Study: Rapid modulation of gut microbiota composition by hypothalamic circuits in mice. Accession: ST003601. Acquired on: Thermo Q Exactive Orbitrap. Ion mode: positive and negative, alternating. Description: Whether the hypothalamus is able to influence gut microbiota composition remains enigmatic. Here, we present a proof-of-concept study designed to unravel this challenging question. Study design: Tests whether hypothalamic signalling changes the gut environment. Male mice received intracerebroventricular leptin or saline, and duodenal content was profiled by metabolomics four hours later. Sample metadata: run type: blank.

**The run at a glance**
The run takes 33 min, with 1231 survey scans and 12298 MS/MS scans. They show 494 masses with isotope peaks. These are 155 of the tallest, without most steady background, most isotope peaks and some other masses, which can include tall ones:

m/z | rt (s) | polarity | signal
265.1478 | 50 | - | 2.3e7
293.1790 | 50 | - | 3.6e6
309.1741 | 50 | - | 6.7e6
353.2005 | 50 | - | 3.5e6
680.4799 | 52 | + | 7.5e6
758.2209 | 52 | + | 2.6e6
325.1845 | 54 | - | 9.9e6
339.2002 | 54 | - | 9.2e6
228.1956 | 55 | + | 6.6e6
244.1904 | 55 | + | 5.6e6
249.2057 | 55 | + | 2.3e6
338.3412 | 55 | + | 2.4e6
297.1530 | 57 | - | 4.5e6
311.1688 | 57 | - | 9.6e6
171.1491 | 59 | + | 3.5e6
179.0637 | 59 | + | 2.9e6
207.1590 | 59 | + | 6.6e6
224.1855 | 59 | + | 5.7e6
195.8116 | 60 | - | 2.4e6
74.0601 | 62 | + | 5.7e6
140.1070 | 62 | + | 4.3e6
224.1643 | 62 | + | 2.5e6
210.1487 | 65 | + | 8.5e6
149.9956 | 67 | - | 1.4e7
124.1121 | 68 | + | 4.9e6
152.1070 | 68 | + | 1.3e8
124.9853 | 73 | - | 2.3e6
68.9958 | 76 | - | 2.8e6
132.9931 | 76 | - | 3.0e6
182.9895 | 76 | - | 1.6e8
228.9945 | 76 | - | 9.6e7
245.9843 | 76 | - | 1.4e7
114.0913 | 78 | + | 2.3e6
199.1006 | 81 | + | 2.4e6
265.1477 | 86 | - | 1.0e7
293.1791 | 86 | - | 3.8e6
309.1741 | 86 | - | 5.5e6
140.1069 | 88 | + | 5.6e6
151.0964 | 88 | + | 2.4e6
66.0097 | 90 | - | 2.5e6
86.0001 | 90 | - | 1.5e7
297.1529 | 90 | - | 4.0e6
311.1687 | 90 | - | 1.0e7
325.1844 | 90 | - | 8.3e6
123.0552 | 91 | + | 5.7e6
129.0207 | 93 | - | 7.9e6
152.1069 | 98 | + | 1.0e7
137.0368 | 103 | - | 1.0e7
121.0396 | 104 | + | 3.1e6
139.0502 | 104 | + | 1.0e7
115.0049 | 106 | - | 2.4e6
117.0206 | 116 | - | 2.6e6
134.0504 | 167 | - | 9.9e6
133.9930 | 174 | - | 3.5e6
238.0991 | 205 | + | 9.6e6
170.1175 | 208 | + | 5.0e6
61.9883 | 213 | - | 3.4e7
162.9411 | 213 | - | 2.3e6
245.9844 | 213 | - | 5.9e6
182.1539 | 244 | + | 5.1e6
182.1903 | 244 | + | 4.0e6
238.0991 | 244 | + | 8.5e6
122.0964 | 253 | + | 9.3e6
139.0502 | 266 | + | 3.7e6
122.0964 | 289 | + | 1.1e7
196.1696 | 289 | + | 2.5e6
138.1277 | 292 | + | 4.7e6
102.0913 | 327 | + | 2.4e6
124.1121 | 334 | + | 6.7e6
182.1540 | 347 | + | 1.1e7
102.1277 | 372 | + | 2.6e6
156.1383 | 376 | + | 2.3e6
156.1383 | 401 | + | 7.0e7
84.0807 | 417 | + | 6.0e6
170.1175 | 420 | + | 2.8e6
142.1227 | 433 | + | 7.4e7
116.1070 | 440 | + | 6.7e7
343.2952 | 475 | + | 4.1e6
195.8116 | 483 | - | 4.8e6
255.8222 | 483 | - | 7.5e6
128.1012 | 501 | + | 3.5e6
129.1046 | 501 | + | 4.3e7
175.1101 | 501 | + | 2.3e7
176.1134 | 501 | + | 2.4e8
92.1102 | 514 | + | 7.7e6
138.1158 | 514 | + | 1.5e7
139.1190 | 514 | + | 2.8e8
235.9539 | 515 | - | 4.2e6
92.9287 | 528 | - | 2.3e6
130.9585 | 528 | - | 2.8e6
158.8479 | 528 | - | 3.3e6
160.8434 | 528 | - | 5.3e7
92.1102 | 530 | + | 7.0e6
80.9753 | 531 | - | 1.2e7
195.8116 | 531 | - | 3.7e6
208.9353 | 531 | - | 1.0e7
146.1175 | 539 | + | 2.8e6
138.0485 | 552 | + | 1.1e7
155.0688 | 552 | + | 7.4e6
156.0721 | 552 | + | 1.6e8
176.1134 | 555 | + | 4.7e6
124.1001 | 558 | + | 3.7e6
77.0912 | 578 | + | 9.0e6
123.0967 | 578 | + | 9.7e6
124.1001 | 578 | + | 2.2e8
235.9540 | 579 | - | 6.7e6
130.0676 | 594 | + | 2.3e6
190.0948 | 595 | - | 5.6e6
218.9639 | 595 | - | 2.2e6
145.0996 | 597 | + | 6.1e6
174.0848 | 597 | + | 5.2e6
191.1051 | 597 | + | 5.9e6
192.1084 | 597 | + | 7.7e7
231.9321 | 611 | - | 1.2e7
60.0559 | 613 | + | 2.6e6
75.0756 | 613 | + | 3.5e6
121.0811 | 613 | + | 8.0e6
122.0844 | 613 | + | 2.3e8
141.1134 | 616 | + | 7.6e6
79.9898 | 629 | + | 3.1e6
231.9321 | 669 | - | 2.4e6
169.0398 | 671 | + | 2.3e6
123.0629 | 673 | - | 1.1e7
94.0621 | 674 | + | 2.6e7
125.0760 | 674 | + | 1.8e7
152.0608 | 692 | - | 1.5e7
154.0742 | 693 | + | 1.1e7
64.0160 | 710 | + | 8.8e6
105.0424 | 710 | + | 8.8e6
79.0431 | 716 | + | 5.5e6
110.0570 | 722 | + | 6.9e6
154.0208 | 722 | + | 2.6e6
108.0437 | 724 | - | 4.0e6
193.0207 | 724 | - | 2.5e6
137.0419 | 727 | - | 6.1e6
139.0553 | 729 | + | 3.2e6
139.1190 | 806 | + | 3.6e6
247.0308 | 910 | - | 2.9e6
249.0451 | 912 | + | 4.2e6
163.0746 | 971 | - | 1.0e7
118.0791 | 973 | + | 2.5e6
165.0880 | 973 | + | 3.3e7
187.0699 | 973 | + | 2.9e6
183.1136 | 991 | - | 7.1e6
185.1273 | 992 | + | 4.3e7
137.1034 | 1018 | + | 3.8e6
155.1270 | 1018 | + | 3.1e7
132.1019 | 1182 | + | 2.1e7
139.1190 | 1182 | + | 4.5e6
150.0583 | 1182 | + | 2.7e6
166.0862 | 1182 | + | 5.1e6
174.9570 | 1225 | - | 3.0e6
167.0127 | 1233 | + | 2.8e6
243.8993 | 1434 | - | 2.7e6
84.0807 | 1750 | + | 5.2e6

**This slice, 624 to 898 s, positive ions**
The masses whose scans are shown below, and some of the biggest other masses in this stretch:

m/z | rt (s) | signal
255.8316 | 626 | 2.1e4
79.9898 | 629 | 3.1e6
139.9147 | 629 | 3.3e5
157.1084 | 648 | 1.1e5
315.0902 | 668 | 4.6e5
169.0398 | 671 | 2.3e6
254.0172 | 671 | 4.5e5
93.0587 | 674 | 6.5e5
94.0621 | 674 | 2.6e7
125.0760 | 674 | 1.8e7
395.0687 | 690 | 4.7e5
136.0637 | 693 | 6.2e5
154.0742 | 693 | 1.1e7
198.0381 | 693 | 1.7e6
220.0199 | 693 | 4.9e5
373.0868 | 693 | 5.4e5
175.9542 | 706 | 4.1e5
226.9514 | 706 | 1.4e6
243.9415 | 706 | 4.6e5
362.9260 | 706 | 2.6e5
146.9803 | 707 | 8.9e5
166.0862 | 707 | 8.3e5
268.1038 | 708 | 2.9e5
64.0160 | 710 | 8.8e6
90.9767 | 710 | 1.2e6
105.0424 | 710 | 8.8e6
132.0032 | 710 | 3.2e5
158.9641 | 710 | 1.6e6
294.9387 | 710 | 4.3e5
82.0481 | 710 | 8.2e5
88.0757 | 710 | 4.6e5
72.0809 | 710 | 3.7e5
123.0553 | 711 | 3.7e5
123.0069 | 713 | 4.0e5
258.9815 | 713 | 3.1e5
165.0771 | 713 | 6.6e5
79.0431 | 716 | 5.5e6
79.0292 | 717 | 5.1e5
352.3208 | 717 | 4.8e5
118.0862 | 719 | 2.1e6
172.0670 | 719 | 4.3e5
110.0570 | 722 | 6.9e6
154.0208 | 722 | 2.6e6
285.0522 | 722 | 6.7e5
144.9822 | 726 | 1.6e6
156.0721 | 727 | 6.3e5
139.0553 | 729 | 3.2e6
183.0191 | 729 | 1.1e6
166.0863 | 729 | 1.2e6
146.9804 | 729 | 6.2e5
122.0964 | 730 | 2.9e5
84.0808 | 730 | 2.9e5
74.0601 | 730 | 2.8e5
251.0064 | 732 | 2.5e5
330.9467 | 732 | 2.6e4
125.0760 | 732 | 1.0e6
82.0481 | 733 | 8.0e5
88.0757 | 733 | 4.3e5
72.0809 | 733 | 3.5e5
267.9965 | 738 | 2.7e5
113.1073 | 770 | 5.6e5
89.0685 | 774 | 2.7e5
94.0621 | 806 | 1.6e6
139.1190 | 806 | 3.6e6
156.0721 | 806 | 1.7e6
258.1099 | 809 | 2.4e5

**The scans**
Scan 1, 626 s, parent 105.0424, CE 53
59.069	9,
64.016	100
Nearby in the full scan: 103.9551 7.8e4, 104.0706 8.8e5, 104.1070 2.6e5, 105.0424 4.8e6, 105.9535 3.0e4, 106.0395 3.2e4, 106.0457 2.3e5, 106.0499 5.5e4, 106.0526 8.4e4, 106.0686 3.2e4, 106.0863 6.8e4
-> Ion formula probably C4H6N2Na+.

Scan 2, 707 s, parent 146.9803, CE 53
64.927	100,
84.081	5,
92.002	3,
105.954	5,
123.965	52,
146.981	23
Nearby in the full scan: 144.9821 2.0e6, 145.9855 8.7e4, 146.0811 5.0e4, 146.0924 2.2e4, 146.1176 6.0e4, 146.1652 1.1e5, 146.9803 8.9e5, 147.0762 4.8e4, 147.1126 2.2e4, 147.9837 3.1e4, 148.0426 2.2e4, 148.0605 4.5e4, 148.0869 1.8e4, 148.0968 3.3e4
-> Likely inorganic or metal-containing ion.

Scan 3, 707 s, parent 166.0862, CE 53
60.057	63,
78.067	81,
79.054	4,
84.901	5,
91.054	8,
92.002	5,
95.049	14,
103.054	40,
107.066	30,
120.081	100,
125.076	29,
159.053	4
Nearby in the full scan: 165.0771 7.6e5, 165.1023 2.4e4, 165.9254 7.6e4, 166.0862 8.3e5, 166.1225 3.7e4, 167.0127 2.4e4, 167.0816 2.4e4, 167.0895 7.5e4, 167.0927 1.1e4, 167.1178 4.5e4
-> Neutral losses: CH2O2 to 120.081. Tentatively Phenylalanine, NC(Cc1ccccc1)C(=O)O (C9H11NO2, [M+H]+).
Possible structures for C9H11NO2 [M+H]+ (probability):
- Phenylalanine, NC(Cc1ccccc1)C(=O)O (0.52)
- something else (0.48)

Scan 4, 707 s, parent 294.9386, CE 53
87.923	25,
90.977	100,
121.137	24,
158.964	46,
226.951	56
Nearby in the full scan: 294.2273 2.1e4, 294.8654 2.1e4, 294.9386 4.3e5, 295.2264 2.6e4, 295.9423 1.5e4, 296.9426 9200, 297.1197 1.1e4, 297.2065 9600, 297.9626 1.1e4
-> Likely salt cluster ion.

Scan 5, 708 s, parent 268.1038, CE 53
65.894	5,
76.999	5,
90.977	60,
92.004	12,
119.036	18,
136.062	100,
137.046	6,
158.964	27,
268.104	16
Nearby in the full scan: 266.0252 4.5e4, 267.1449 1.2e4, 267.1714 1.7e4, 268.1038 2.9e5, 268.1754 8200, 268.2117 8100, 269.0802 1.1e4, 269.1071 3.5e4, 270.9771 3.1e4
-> Neutral losses: C5H8O4 to 136.062. [M+H]+ of C10H13N5O4; a weak lead is Adenosine, Nc1ncnc2c1ncn2C1OC(CO)C(O)C1O or something close to it.
Possible structures for C10H13N5O4 [M+H]+ (probability):
- Adenosine, Nc1ncnc2c1ncn2C1OC(CO)C(O)C1O (0.37)
- something else (0.63)

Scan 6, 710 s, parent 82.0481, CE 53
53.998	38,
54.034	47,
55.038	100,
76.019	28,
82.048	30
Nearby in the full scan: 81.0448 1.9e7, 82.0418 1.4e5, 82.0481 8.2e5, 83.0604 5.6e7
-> Neutral losses: HCN to 55.038. The ion is C4H5N2+. What was isolated is the M+1 isotope of that ion.

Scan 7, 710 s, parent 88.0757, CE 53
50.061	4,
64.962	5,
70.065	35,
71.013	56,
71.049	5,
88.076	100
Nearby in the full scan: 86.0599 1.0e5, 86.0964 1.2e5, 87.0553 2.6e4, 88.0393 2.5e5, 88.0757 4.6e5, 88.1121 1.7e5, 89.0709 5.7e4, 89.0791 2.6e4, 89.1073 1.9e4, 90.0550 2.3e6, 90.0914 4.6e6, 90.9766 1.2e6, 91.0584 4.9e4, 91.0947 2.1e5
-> Neutral losses: H2O to 70.065. C4H10NO+; most likely C4H9NO as [M+H]+. No structure assigned.

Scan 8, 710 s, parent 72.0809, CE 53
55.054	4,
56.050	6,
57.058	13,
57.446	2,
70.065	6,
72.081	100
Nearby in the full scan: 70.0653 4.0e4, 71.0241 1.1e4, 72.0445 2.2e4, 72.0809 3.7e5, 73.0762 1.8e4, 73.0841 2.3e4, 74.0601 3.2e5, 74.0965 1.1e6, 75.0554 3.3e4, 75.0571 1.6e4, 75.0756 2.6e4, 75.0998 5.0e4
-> Neutral losses: NH3 to 55.054. The ion is C4H10N+.

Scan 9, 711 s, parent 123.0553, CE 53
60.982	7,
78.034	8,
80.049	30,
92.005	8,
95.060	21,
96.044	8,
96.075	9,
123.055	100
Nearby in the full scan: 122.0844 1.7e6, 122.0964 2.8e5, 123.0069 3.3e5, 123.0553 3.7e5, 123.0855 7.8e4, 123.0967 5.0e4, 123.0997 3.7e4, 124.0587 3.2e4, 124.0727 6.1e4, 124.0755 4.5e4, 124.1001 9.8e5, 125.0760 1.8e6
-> Neutral losses: CO to 95.060, HNCO to 80.049. [M+H]+ of C6H6N2O, probably Nicotinamide, NC(=O)c1cccnc1. A better scan would help confirm this. The spectrum may be mixed.
Possible structures for C6H6N2O [M+H]+ (probability):
- Nicotinamide, NC(=O)c1cccnc1 (0.83)
- Isonicotinamide, NC(=O)c1ccncc1 (0.03)
- something else (0.14)

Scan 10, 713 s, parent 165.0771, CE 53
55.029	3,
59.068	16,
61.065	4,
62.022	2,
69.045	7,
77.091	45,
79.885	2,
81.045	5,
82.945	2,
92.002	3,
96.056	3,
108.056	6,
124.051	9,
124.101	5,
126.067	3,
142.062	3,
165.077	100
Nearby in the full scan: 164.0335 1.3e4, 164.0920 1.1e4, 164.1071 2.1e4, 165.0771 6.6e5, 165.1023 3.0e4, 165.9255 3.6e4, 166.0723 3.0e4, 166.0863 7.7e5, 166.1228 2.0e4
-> C7H9N4O+; most likely C7H8N4O as [M+H]+. No structure assigned.

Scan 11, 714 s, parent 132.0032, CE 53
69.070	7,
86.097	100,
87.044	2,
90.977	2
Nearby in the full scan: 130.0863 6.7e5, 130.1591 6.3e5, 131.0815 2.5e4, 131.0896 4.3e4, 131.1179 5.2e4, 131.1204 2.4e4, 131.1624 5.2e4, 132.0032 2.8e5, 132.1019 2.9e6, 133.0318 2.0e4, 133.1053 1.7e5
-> No confident match or formula. The spectrum may be mixed.

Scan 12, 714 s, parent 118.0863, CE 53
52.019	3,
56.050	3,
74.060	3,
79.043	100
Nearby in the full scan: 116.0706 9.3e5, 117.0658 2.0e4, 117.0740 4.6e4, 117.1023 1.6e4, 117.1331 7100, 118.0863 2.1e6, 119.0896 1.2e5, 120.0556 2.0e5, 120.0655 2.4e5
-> The ion is C5H12NO2+. Much of the strong signal is not assigned to this ion.

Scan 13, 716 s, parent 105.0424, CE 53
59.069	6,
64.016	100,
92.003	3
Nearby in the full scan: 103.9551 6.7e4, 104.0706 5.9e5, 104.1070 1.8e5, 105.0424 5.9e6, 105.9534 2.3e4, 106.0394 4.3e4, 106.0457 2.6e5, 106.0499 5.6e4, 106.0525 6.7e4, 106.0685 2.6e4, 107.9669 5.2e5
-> The ion is C4H6N2Na+. Another ion of the same compound would help confirm this.

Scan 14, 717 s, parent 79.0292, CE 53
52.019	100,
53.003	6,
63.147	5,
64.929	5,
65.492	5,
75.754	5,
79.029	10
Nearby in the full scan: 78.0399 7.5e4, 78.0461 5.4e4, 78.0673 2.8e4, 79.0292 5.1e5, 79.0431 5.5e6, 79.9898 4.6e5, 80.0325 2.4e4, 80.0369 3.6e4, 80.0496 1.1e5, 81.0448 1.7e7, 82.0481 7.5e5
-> Neutral losses: HCN to 52.019. C4H3N2+; most likely C4H2N2 as [M+H]+. No structure assigned. The spectrum may be mixed.

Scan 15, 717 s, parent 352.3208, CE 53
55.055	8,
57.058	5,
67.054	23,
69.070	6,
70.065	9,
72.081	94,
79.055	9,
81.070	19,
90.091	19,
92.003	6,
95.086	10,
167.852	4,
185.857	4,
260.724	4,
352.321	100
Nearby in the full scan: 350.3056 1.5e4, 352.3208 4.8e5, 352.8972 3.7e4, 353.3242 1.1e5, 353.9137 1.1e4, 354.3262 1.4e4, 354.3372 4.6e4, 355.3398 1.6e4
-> [M+H]+ of C22H41NO2; a weak lead is 2-(dimethylamino)ethyl (9Z,12Z)-octadeca-9,12-dienoate, CCCCCC=CCC=CCCCCCCCC(=O)OCCN(C)C or something close to it. Likely class: Fatty Acyls.

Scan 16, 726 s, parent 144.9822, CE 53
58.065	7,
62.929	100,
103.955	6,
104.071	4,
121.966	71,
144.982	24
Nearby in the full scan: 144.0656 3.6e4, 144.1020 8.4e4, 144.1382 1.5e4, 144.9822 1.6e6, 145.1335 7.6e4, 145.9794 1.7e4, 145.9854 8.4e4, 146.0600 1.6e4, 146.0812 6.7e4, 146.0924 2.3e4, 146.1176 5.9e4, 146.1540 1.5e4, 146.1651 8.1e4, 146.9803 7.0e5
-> Likely inorganic or metal-containing ion.

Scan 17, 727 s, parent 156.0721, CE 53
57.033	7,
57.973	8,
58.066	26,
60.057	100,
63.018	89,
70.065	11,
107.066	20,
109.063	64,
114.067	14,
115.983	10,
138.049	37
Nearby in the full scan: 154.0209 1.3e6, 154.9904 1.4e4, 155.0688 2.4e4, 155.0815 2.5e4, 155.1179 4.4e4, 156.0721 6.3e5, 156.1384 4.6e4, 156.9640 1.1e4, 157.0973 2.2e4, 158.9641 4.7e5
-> Unknown.

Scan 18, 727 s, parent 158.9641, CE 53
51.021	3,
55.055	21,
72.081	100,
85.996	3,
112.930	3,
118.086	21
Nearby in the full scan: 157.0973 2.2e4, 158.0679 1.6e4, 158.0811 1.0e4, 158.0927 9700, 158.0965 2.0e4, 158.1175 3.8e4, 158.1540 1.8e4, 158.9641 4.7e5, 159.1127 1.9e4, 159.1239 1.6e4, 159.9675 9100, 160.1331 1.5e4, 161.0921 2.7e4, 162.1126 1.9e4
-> No confident match or formula.

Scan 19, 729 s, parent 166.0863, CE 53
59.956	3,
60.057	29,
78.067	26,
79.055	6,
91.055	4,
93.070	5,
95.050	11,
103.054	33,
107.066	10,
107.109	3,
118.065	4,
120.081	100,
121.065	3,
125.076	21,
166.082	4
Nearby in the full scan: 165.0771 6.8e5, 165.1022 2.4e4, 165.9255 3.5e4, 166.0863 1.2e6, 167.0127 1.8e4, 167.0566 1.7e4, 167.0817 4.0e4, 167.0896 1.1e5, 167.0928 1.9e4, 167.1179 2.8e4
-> Neutral losses: CH2O2 to 120.081. Tentatively Phenylalanine, NC(Cc1ccccc1)C(=O)O (C9H11NO2, [M+H]+).
Possible structures for C9H11NO2 [M+H]+ (probability):
- Phenylalanine, NC(Cc1ccccc1)C(=O)O (0.52)
- something else (0.48)

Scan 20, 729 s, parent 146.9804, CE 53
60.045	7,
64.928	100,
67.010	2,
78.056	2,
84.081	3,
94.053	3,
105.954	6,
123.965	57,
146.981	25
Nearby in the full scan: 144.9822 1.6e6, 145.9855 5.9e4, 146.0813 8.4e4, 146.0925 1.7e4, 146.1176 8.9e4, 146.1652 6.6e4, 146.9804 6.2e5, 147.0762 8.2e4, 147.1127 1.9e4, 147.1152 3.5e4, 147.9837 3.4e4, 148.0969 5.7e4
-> Likely inorganic or metal-containing ion.

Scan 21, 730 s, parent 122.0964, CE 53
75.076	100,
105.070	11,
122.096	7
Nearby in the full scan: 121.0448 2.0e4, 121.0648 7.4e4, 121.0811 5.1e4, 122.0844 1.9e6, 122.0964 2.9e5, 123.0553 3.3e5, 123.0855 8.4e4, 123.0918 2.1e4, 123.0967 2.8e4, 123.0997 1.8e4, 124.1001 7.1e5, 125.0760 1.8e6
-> The ion is C8H12N+. Much of the strong signal is not assigned to this ion. The spectrum may be mixed.

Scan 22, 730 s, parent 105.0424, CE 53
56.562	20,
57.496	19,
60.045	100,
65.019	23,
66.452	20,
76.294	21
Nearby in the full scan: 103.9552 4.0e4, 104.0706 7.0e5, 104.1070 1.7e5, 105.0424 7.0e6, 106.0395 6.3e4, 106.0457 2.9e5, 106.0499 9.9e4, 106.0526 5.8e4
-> Ion formula probably C4H6N2Na+. Another ion of the same compound would help confirm this. Much of the strong signal is not assigned to this ion.

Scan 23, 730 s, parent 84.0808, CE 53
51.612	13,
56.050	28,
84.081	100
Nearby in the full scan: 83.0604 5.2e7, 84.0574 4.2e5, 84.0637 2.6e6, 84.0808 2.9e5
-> Neutral losses: C2H4 to 56.050. The ion is C5H10N+. Possibly formed in the source. The spectrum may be mixed.

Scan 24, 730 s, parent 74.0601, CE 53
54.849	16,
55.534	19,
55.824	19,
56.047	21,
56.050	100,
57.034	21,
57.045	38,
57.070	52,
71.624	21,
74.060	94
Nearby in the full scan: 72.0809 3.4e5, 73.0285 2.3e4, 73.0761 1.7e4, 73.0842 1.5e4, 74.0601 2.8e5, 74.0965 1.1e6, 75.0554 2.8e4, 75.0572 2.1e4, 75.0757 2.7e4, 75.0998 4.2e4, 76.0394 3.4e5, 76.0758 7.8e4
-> Neutral losses: H2O to 56.050. C3H8NO+; most likely C3H7NO as [M+H]+. No structure assigned. The spectrum may be mixed.

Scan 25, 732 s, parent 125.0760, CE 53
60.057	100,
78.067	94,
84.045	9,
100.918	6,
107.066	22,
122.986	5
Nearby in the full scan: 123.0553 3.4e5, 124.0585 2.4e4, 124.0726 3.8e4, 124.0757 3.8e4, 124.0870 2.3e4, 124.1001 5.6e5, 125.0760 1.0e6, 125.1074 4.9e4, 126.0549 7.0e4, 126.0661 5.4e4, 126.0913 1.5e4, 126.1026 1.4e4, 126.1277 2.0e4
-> Neutral losses: H2O to 107.066.

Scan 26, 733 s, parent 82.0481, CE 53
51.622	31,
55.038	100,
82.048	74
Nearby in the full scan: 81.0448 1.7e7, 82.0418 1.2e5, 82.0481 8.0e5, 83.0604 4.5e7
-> Neutral losses: HCN to 55.038. The ion is C4H5N2+. What was isolated is the M+1 isotope of that ion.

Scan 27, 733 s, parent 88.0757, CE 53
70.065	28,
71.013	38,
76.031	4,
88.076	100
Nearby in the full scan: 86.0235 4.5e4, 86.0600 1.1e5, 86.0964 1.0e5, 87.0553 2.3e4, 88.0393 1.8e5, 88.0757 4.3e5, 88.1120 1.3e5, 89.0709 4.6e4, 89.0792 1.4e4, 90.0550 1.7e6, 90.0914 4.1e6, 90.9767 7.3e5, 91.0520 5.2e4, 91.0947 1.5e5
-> Neutral losses: H2O to 70.065. C4H10NO+; most likely C4H9NO as [M+H]+. No structure assigned.

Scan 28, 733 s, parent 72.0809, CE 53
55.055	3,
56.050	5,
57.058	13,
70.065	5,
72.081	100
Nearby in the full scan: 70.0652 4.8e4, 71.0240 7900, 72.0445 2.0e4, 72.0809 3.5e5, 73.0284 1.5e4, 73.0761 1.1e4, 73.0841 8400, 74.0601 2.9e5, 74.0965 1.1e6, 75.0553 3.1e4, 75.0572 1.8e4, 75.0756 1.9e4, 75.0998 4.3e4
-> Neutral losses: NH3 to 55.055. The ion is C4H10N+.

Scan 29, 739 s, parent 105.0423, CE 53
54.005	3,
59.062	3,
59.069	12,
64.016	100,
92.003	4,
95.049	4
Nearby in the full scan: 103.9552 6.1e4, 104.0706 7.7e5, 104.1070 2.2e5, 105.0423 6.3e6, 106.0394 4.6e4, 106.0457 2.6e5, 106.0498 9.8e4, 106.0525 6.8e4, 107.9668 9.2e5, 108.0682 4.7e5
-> Ion formula probably C4H6N2Na+.

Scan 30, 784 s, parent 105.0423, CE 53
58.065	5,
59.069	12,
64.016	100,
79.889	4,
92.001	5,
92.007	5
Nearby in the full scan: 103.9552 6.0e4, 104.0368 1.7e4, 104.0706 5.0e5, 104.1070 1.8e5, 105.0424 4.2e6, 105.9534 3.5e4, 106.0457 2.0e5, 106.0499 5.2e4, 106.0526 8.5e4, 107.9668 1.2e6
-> The ion is C4H6N2Na+. Another ion of the same compound would help confirm this.

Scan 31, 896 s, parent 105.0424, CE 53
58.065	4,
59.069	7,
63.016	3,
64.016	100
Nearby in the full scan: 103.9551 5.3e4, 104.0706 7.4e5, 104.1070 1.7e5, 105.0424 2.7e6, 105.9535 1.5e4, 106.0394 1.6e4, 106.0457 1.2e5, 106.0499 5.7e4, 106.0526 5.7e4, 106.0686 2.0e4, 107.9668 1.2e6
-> Ion formula probably C4H6N2Na+.

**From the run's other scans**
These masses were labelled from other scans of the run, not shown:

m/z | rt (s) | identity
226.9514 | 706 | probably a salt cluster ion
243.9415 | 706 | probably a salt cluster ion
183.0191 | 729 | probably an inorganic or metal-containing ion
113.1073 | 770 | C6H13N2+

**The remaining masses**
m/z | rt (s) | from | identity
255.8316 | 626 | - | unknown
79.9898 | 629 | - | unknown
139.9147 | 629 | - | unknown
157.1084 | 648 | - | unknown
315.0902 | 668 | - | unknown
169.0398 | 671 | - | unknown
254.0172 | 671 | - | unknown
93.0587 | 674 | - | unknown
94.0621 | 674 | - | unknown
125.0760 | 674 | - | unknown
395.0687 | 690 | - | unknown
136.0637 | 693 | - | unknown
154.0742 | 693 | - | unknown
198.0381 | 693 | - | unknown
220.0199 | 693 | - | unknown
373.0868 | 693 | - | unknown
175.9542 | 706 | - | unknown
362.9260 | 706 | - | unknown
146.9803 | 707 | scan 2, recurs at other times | probably an inorganic or metal-containing ion (perhaps background, or a peak's tail)
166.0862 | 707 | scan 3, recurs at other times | tentatively Phenylalanine, C9H11NO2 [M+H]+ (perhaps background, or a peak's tail)
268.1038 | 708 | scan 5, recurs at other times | tentatively Adenosine or an isomer, C10H13N5O4 [M+H]+ (perhaps background, or a peak's tail)
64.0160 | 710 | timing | probably an in-source fragment of the molecule that gives 105.0424 (tentatively C4H6N2Na+)
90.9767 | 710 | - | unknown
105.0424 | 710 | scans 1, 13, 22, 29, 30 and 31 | tentatively C4H6N2Na+
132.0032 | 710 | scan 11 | unknown
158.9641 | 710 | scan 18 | unknown
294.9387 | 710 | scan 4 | probably a salt cluster ion
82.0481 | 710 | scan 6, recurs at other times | perhaps an isotope peak of C4H5N2+ (perhaps background, or a peak's tail)
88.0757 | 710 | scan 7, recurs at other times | probably C4H9NO [M+H]+ (perhaps background, or a peak's tail)
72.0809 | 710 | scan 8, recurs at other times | C4H10N+ (perhaps background, or a peak's tail)
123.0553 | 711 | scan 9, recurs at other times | likely Nicotinamide, C6H6N2O [M+H]+ (the spectrum may be mixed) (perhaps background, or a peak's tail)
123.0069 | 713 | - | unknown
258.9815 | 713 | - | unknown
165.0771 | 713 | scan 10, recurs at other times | probably C7H8N4O [M+H]+ (perhaps background, or a peak's tail)
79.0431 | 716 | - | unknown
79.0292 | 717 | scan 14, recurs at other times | probably C4H2N2 [M+H]+ (the spectrum may be mixed) (perhaps background, or a peak's tail)
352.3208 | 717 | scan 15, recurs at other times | tentatively 2-(dimethylamino)ethyl (9Z,12Z)-octadeca-9,12-dienoate or an isomer, C22H41NO2 [M+H]+ (perhaps background, or a peak's tail)
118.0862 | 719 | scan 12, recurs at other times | probably C5H12NO2+ (the spectrum may be mixed) (perhaps background, or a peak's tail)
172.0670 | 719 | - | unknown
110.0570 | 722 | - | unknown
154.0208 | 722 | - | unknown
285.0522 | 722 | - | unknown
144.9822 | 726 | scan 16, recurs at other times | probably an inorganic or metal-containing ion (perhaps background, or a peak's tail)
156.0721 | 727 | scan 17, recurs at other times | unknown (perhaps background, or a peak's tail)
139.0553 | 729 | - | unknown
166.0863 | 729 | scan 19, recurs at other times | tentatively Phenylalanine, C9H11NO2 [M+H]+ (perhaps background, or a peak's tail)
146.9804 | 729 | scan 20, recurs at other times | probably an inorganic or metal-containing ion (perhaps background, or a peak's tail)
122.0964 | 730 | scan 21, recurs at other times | probably C8H12N+ (the spectrum may be mixed) (perhaps background, or a peak's tail)
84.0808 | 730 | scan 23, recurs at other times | probably C5H10N+ (the spectrum may be mixed) (perhaps background, or a peak's tail)
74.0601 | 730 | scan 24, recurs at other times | probably C3H7NO [M+H]+ (the spectrum may be mixed) (perhaps background, or a peak's tail)
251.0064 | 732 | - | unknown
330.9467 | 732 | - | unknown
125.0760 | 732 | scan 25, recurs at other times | unknown (perhaps background, or a peak's tail)
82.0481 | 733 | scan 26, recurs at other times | perhaps an isotope peak of C4H5N2+ (perhaps background, or a peak's tail)
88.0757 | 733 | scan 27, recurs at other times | probably C4H9NO [M+H]+ (perhaps background, or a peak's tail)
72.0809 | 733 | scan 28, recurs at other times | C4H10N+ (perhaps background, or a peak's tail)
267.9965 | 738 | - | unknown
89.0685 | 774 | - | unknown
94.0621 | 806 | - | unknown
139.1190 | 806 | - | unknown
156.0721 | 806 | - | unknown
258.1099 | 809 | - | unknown